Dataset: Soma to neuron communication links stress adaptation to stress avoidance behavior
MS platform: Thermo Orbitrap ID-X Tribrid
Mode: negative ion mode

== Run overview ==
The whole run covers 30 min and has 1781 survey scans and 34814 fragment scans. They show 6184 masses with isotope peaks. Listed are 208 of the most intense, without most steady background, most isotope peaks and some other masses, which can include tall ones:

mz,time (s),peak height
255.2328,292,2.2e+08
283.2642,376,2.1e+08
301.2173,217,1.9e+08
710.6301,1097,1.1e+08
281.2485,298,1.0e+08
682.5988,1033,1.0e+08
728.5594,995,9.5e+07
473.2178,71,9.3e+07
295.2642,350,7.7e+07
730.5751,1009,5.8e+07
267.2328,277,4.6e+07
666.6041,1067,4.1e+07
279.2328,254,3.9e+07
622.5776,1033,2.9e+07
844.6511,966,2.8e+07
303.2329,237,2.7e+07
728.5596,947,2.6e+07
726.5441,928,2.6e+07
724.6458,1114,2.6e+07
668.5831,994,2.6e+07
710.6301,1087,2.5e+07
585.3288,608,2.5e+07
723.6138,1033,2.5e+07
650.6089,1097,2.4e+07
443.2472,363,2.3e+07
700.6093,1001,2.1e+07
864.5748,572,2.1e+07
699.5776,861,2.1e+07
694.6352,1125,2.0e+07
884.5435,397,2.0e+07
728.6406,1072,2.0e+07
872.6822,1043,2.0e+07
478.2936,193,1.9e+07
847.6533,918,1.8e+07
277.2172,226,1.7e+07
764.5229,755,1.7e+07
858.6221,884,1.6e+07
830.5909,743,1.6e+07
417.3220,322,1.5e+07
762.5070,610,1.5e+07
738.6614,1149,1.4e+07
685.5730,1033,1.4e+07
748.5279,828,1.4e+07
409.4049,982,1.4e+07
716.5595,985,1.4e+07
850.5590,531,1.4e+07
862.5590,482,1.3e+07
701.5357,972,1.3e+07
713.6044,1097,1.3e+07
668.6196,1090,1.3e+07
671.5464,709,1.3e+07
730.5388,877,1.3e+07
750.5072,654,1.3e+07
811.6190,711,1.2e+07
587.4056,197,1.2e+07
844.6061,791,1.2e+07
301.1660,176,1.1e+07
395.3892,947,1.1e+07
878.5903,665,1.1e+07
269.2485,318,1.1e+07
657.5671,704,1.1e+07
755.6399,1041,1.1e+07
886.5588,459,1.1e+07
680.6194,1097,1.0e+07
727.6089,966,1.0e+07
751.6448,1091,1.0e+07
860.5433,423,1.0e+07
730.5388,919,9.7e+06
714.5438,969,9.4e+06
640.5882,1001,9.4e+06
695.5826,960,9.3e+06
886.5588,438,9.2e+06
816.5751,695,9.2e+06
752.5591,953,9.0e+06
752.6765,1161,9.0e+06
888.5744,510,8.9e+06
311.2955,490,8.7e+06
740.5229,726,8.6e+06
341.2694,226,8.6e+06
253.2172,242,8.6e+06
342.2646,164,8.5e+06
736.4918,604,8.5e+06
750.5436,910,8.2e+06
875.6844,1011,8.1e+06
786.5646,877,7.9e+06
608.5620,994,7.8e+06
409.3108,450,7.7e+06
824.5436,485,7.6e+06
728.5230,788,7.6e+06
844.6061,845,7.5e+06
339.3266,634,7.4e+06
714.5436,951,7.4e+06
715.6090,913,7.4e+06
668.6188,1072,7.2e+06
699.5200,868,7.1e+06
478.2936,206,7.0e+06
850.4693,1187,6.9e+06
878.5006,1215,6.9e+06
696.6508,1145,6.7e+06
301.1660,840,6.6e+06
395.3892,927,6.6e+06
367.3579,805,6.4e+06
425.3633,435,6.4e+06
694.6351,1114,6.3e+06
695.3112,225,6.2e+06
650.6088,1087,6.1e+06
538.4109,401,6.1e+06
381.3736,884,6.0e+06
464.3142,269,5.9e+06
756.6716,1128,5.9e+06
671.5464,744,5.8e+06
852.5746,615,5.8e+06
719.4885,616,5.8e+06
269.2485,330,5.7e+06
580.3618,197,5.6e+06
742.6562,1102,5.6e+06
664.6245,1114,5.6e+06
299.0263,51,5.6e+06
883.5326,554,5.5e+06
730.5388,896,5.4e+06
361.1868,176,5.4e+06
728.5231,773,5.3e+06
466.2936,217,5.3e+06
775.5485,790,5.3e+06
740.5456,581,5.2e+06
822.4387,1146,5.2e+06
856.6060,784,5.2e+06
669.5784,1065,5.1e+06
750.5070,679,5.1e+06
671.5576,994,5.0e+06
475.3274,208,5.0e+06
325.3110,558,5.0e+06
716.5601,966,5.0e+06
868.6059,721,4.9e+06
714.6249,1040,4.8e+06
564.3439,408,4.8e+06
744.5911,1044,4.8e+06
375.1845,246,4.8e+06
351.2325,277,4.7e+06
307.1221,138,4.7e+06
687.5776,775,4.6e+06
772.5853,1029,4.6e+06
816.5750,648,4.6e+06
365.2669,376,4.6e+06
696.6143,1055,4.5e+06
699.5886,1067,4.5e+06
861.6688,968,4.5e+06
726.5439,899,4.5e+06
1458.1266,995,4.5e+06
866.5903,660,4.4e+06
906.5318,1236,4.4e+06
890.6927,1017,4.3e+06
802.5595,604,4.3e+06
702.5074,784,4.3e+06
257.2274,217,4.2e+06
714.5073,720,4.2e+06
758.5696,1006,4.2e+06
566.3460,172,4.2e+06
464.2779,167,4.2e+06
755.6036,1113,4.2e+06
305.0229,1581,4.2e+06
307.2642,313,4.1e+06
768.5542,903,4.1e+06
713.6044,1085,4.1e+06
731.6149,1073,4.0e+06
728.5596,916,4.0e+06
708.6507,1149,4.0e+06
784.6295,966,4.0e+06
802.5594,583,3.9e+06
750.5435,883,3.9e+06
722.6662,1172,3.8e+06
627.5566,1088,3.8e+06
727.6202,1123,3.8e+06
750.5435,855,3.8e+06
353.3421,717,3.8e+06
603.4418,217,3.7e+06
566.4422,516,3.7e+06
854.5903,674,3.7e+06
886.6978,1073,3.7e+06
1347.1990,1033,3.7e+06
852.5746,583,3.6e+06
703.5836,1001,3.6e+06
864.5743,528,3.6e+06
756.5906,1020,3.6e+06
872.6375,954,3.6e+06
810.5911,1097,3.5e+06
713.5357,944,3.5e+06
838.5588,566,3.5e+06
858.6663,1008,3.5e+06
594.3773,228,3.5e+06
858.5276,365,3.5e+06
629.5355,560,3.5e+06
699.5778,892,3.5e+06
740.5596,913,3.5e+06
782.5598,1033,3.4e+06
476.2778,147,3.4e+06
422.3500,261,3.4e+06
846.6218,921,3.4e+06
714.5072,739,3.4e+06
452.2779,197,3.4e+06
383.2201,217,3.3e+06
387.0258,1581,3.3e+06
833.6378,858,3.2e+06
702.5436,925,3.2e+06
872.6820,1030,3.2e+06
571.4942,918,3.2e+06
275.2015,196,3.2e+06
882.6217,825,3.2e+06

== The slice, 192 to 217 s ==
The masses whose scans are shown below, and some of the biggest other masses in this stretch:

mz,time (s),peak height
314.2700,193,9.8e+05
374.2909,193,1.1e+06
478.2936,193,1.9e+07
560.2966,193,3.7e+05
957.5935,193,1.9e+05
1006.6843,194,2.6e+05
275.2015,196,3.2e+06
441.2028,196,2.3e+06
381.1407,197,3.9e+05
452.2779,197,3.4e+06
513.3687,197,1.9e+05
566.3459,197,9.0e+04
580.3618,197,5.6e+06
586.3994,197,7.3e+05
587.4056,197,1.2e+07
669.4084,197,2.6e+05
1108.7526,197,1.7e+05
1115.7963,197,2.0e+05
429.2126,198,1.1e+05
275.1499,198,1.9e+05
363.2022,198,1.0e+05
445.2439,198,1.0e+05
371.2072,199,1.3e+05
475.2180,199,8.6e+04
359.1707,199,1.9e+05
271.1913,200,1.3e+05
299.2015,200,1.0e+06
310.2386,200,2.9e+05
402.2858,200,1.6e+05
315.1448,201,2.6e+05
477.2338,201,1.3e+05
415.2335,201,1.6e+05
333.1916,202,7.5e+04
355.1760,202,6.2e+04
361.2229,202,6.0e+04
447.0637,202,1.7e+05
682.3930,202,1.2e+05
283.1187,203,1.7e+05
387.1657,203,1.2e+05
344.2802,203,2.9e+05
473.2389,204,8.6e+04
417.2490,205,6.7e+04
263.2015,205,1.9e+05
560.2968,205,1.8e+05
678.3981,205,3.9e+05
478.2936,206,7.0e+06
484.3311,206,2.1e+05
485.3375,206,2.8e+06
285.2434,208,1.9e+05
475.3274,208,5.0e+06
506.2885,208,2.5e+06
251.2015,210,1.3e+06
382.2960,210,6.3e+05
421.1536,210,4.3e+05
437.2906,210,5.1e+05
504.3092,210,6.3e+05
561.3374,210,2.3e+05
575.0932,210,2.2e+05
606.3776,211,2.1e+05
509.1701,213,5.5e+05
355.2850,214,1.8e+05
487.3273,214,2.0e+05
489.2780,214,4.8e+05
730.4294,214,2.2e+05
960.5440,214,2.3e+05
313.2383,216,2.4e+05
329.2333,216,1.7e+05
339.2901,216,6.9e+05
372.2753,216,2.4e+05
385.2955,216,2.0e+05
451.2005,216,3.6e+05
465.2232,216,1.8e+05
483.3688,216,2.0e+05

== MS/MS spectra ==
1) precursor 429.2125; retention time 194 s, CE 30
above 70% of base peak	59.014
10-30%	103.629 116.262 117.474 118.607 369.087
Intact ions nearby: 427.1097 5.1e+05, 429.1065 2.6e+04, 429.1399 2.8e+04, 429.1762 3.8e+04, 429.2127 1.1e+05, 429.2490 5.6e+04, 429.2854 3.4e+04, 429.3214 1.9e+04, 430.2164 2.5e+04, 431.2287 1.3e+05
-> Best ion formula, uncertain: C21H33O9-. A better scan would help confirm this. (p = 0.83) The spectrum may be mixed.
Peak formulas, by exact mass: m/z 59.014 C2H3O2-

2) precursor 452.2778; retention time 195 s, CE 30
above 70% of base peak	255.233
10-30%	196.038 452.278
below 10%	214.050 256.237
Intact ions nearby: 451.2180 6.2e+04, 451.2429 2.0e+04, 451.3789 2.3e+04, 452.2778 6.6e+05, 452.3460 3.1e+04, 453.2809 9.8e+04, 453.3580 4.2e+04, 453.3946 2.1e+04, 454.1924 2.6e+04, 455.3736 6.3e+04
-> LPE 16:0, C21H44NO7P, [M-H]-; lysophosphatidylethanolamine by its class-specific fragments. The spectrum gives chain length, not branching or attachment site.
Peak formulas, by exact mass: m/z 196.038 C5H11NO5P- | m/z 255.233 C16H31O2- | m/z 452.278 C21H43NO7P- (precursor)

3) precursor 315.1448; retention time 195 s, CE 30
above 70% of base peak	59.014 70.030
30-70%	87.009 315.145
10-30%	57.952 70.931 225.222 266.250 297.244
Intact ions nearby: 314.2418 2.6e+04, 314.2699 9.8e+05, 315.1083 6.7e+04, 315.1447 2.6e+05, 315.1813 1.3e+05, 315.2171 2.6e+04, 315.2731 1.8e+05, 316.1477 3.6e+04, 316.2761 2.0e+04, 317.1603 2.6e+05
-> Best ion formula, uncertain: C15H23O7-. A better scan would help confirm this. The spectrum may be mixed.

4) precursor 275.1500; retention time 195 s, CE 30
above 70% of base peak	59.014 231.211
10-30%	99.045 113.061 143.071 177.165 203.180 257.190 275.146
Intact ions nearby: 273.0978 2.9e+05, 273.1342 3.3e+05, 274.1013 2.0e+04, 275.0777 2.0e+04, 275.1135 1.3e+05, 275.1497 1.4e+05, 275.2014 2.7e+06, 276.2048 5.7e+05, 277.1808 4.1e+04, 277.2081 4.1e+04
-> Best ion formula, uncertain: C13H23O6-. A better scan would help confirm this. The spectrum may be mixed.

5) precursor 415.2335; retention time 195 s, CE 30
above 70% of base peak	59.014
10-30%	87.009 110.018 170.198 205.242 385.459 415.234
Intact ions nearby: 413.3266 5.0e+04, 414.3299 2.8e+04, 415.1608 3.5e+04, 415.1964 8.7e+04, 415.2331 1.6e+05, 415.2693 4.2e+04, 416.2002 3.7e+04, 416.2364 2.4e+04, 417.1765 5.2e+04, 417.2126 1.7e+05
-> Best ion formula, uncertain: C21H35O8-. (p = 0.61) The spectrum may be mixed.
Structure candidates for C20H34O6 [M+HCOO]-, most likely first: 0.16 Platenolide II, CCC1CC(C)C(O)C=CC=CCC(C)OC(=O)CC(O)C(OC)C1O | 0.84 something else
Peak formulas, by exact mass: m/z 59.014 C2H3O2- | m/z 87.009 C3H3O3- | m/z 415.234 C21H35O8- (precursor)

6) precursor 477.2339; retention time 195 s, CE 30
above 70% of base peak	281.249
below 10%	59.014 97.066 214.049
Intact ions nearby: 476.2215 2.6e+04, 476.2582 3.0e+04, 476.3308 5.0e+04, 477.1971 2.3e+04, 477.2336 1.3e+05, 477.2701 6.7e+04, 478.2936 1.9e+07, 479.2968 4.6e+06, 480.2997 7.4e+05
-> Best ion formula, uncertain: C22H37O11-. A better scan would help confirm this. (p = 0.80).
Peak formulas, by exact mass: m/z 59.014 C2H3O2- | m/z 281.249 C18H33O2-

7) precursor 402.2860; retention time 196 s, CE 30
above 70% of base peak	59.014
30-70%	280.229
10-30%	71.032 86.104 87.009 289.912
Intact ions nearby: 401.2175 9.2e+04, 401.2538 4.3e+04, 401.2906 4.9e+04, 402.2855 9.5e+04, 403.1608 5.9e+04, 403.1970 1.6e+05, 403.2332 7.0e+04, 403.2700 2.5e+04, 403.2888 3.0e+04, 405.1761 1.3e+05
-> Best ion formula, uncertain: C21H40NO6-. (p = 0.66).
Peak formulas, by exact mass: m/z 59.014 C2H3O2- | m/z 87.009 C3H3O3-

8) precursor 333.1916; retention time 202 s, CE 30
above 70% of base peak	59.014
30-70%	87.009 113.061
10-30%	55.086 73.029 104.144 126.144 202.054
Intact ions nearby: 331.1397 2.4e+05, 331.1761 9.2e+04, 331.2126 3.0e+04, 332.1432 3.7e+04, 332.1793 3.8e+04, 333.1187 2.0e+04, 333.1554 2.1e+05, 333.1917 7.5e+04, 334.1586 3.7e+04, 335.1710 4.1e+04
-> Best ion formula, uncertain: C16H29O7-. A better scan would help confirm this. (p = 0.82) The spectrum may be mixed.
Peak formulas, by exact mass: m/z 59.014 C2H3O2- | m/z 73.029 C3H5O2- | m/z 87.009 C3H3O3- | m/z 113.061 C6H9O2-

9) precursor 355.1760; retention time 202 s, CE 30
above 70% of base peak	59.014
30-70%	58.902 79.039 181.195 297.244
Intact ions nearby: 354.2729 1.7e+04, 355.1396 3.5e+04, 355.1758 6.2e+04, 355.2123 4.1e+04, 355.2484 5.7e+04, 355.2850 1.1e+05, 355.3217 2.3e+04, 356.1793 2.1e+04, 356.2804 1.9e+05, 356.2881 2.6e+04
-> Best ion formula, uncertain: C18H27O7-. A better scan would help confirm this. The spectrum may be mixed.

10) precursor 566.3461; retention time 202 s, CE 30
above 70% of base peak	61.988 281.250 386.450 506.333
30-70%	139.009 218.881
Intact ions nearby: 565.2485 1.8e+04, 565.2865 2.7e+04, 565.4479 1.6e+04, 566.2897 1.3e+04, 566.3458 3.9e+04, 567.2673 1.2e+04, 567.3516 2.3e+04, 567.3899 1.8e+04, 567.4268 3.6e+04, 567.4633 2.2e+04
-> Best ion formula, uncertain: C27H53NO9P-.

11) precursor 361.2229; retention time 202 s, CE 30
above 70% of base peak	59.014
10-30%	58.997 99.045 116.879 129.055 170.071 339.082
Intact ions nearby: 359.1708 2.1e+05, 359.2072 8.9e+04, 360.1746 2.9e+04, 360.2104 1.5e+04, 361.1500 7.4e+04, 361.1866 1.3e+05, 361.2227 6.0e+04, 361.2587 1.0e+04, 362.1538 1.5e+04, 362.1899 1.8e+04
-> Best ion formula, uncertain: C18H33O7-. (p = 0.84) The spectrum may be mixed.
Peak formulas, by exact mass: m/z 59.014 C2H3O2- | m/z 99.045 C5H7O2- | m/z 129.055 C6H9O3-

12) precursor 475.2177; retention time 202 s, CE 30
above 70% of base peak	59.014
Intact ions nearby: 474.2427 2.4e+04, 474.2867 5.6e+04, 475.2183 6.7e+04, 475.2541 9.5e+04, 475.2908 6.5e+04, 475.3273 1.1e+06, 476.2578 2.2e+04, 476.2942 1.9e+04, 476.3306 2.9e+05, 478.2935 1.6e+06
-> Best ion formula, uncertain: C22H35O11-. (p = 0.64) The spectrum may be mixed.
Peak formulas, by exact mass: m/z 59.014 C2H3O2-

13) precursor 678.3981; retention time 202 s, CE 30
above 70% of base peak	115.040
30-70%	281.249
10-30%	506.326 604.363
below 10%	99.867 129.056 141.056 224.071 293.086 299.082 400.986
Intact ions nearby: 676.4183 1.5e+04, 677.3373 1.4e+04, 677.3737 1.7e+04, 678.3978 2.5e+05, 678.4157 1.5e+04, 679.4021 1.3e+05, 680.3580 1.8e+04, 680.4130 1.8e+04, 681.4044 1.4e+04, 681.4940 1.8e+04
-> C33H61NO11P-; most likely C31H58NO9P as [M+CH3COO]-. No structure assigned. (p = 0.71). Class: Glycerophospholipids.
Peak formulas, by exact mass: m/z 115.040 C5H7O3- | m/z 129.056 C6H9O3- | m/z 281.249 C18H33O2- | m/z 506.326 C25H49NO7P- | m/z 604.363 C30H55NO9P- (loss of C3H6O2)

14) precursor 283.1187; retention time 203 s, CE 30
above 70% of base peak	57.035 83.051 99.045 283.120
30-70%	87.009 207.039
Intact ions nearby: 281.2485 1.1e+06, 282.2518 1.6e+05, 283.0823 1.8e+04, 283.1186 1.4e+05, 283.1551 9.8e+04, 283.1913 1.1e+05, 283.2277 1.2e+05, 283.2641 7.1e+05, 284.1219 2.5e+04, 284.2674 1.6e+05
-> C14H19O6-; most likely C14H20O6 as [M-H]-. No structure assigned. (p = 0.75) The spectrum may be mixed.
Structure candidates for C14H20O6 [M-H]-, most likely first: 0.48 Citrinoviric acid, CC=CCCC(=O)CCC1(C)OC(C)(C(=O)O)OC1=O | 0.04 CC=CC(=O)CCCCC1(C)OC(C)(C(=O)O)OC1=O | 0.48 something else
Peak formulas, by exact mass: m/z 57.035 C3H5O- | m/z 83.051 C5H7O- | m/z 87.009 C3H3O3- | m/z 99.045 C5H7O2- | m/z 283.120 C14H19O6- (precursor)

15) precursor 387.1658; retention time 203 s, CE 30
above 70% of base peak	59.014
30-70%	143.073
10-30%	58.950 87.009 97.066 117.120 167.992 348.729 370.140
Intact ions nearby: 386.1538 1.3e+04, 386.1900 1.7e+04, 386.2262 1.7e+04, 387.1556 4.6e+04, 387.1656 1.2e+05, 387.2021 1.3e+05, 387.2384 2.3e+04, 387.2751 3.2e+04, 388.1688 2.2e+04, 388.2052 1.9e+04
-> Best ion formula, uncertain: C18H27O9-. A better scan would help confirm this. (p = 0.88) The spectrum may be mixed.
Peak formulas, by exact mass: m/z 59.014 C2H3O2- | m/z 87.009 C3H3O3- | m/z 97.066 C6H9O-

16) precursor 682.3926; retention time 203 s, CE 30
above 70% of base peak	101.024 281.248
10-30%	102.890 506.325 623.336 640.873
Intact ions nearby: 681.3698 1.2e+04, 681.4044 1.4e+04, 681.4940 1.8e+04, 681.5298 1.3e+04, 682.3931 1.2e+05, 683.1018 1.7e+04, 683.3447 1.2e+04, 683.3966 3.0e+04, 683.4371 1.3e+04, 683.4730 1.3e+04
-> Candidate ion formulas, none certain: C32H61NO12P-, score 0.79. Top candidate: [M-H]- of C32H62NO12P. If C32H61NO12P-: fragment formulas: 506.325 C25H49NO7P-, 281.248 C18H33O2-, 101.024 C4H5O3-.

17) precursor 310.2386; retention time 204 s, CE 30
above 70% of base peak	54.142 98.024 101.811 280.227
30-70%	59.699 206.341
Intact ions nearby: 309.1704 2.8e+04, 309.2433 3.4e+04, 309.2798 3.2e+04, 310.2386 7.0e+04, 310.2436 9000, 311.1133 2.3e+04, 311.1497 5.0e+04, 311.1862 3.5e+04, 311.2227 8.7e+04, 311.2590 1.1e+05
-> Ion formula C18H32NO3-; adduct and structure open. A better scan would help confirm this. Some main peaks are unassigned, so the spectrum may be mixed.

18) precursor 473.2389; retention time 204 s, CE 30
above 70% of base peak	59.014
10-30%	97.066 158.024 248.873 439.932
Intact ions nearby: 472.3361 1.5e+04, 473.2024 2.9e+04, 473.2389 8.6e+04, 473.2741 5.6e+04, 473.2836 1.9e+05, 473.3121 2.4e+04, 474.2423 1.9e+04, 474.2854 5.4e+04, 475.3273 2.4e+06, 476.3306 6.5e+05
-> Unknown. The spectrum may be mixed.

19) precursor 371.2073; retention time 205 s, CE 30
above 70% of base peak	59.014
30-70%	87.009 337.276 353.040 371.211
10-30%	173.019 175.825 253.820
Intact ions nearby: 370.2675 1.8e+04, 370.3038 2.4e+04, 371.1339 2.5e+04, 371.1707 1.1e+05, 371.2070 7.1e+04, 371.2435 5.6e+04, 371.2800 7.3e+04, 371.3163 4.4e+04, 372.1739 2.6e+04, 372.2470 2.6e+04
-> Best ion formula, uncertain: C19H31O7-. A better scan would help confirm this. The spectrum may be mixed.

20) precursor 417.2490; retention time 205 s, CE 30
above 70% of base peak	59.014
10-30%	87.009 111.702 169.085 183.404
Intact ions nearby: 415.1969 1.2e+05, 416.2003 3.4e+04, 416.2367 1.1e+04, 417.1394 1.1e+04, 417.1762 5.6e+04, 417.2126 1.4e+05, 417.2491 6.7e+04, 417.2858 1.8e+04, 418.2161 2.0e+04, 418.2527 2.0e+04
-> Best ion formula, uncertain: C21H37O8-. A better scan would help confirm this. (p = 0.86) The spectrum may be mixed.
Peak formulas, by exact mass: m/z 59.014 C2H3O2- | m/z 87.009 C3H3O3-

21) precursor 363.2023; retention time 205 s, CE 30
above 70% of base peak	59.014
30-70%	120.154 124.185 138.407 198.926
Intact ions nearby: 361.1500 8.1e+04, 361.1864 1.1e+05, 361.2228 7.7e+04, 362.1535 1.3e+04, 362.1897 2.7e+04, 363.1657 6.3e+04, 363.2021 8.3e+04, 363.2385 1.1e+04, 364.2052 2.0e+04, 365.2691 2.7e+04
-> Ion formula C17H31O8-; adduct and structure open. A better scan would help confirm this. Some main peaks are unassigned, so the spectrum may be mixed.

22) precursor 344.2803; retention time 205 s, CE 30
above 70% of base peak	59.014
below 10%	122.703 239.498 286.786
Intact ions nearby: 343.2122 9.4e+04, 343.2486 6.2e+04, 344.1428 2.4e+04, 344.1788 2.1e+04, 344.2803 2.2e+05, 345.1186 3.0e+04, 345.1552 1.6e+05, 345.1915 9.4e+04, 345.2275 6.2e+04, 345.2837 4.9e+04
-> Ion formula C19H38NO4-; adduct and structure open. A better scan would help confirm this. (p = 0.98).
Peak formulas, by exact mass: m/z 59.014 C2H3O2-

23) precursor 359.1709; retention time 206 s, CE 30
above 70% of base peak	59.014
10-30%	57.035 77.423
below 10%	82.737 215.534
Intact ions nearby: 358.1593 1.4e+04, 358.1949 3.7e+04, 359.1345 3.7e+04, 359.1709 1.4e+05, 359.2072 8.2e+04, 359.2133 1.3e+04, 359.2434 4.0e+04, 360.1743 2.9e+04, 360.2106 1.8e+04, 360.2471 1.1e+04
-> Ion formula C17H27O8-; adduct and structure open. A better scan would help confirm this. (p = 0.96) The spectrum may be mixed.
Peak formulas, by exact mass: m/z 57.035 C3H5O- | m/z 59.014 C2H3O2-

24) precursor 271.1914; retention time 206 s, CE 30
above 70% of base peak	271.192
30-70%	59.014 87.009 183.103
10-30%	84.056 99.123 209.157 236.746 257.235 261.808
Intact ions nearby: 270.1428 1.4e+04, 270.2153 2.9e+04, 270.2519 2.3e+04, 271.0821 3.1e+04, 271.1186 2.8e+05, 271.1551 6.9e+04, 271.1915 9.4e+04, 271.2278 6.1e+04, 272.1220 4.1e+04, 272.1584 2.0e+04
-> Best ion formula, uncertain: C15H27O4-. The spectrum may be mixed.

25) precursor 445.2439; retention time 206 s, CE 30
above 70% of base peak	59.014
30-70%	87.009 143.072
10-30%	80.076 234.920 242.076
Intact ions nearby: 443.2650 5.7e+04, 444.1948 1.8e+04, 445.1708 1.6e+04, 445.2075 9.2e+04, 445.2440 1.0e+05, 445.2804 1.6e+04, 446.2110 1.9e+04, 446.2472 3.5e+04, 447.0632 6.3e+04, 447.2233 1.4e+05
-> Best ion formula, uncertain: C22H37O9-. A better scan would help confirm this. (p = 0.89) The spectrum may be mixed.
Peak formulas, by exact mass: m/z 59.014 C2H3O2- | m/z 87.009 C3H3O3- | m/z 143.072 C7H11O3-

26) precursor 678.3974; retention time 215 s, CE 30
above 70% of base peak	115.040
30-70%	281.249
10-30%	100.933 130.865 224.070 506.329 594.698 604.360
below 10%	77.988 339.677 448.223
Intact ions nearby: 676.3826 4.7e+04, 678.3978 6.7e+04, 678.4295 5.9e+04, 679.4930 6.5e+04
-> Best ion formula, uncertain: C33H61NO11P-. (p = 0.71). Class: Glycerophospholipids.
Peak formulas, by exact mass: m/z 115.040 C5H7O3- | m/z 224.070 C7H15NO5P- | m/z 281.249 C18H33O2-

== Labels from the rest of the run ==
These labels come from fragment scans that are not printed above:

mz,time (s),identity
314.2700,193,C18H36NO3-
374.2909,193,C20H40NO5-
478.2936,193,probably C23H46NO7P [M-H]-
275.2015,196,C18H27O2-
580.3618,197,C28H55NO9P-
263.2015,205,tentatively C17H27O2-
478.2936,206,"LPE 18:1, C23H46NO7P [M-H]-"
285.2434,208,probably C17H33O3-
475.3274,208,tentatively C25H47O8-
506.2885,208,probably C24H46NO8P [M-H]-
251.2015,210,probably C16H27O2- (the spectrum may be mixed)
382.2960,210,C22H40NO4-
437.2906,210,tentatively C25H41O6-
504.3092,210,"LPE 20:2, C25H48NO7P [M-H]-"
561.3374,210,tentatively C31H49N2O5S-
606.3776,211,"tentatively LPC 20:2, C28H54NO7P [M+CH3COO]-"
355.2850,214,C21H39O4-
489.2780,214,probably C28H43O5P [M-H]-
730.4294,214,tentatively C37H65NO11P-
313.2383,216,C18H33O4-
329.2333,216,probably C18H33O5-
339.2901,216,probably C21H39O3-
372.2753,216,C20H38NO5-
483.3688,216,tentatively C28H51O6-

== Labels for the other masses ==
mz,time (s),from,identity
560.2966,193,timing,probably [M-H+CH3COONa]- of the molecule that gives 478.2936 (C23H46NO7P)
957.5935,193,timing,probably [2M-H]- of the molecule that gives 478.2936 (C23H46NO7P)
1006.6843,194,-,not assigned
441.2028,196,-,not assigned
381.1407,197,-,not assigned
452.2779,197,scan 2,"LPE 16:0, C21H44NO7P [M-H]-"
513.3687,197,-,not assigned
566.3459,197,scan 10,tentatively C27H53NO9P-
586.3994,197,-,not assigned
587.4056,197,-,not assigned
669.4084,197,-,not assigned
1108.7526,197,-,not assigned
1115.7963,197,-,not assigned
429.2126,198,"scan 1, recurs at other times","tentatively C21H33O9- (the spectrum may be mixed) (perhaps background, or a peak's tail)"
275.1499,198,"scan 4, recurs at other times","tentatively C13H23O6- (the spectrum may be mixed) (perhaps background, or a peak's tail)"
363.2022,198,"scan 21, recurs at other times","probably C17H31O8- (the spectrum may be mixed) (perhaps background, or a peak's tail)"
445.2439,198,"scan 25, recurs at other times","tentatively C22H37O9- (the spectrum may be mixed) (perhaps background, or a peak's tail)"
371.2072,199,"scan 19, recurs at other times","tentatively C19H31O7- (the spectrum may be mixed) (perhaps background, or a peak's tail)"
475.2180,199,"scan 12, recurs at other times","tentatively C22H35O11- (the spectrum may be mixed) (perhaps background, or a peak's tail)"
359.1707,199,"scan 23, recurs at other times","probably C17H27O8- (the spectrum may be mixed) (perhaps background, or a peak's tail)"
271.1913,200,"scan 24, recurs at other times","tentatively C15H27O4- (the spectrum may be mixed) (perhaps background, or a peak's tail)"
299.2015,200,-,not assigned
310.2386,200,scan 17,probably C18H32NO3- (the spectrum may be mixed)
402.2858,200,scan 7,tentatively C21H40NO6-
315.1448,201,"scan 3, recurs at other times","tentatively C15H23O7- (the spectrum may be mixed) (perhaps background, or a peak's tail)"
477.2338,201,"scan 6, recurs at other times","tentatively C22H37O11- (perhaps background, or a peak's tail)"
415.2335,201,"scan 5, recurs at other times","tentatively C21H35O8- (the spectrum may be mixed) (perhaps background, or a peak's tail)"
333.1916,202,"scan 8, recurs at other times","tentatively C16H29O7- (the spectrum may be mixed) (perhaps background, or a peak's tail)"
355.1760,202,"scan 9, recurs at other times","tentatively C18H27O7- (the spectrum may be mixed) (perhaps background, or a peak's tail)"
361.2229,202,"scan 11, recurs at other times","tentatively C18H33O7- (the spectrum may be mixed) (perhaps background, or a peak's tail)"
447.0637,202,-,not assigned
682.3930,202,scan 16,not assigned
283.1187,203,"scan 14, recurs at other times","probably C14H20O6 [M-H]- (the spectrum may be mixed) (perhaps background, or a peak's tail)"
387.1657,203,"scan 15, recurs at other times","tentatively C18H27O9- (the spectrum may be mixed) (perhaps background, or a peak's tail)"
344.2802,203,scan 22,probably C19H38NO4-
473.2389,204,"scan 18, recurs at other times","not assigned (perhaps background, or a peak's tail)"
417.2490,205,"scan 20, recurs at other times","tentatively C21H37O8- (the spectrum may be mixed) (perhaps background, or a peak's tail)"
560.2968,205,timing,probably [M-H+CH3COONa]- of the molecule that gives 478.2936 (LPE 18:1)
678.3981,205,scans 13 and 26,probably C31H58NO9P [M+CH3COO]-
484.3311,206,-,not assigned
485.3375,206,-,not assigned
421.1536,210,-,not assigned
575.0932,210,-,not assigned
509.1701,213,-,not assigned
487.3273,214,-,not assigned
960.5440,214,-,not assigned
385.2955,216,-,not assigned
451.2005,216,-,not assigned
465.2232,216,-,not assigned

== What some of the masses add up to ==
- At 193 s, 3 masses probably come from one molecule, C23H46NO7P: 478.2936 [M-H]-, 560.2966 [M-H+CH3COONa]- and 957.5935 [2M-H]-.
- At 206 s, 2 masses probably come from one molecule, LPE 18:1 (C23H46NO7P): 478.2936 [M-H]- and 560.2968 [M-H+CH3COONa]-.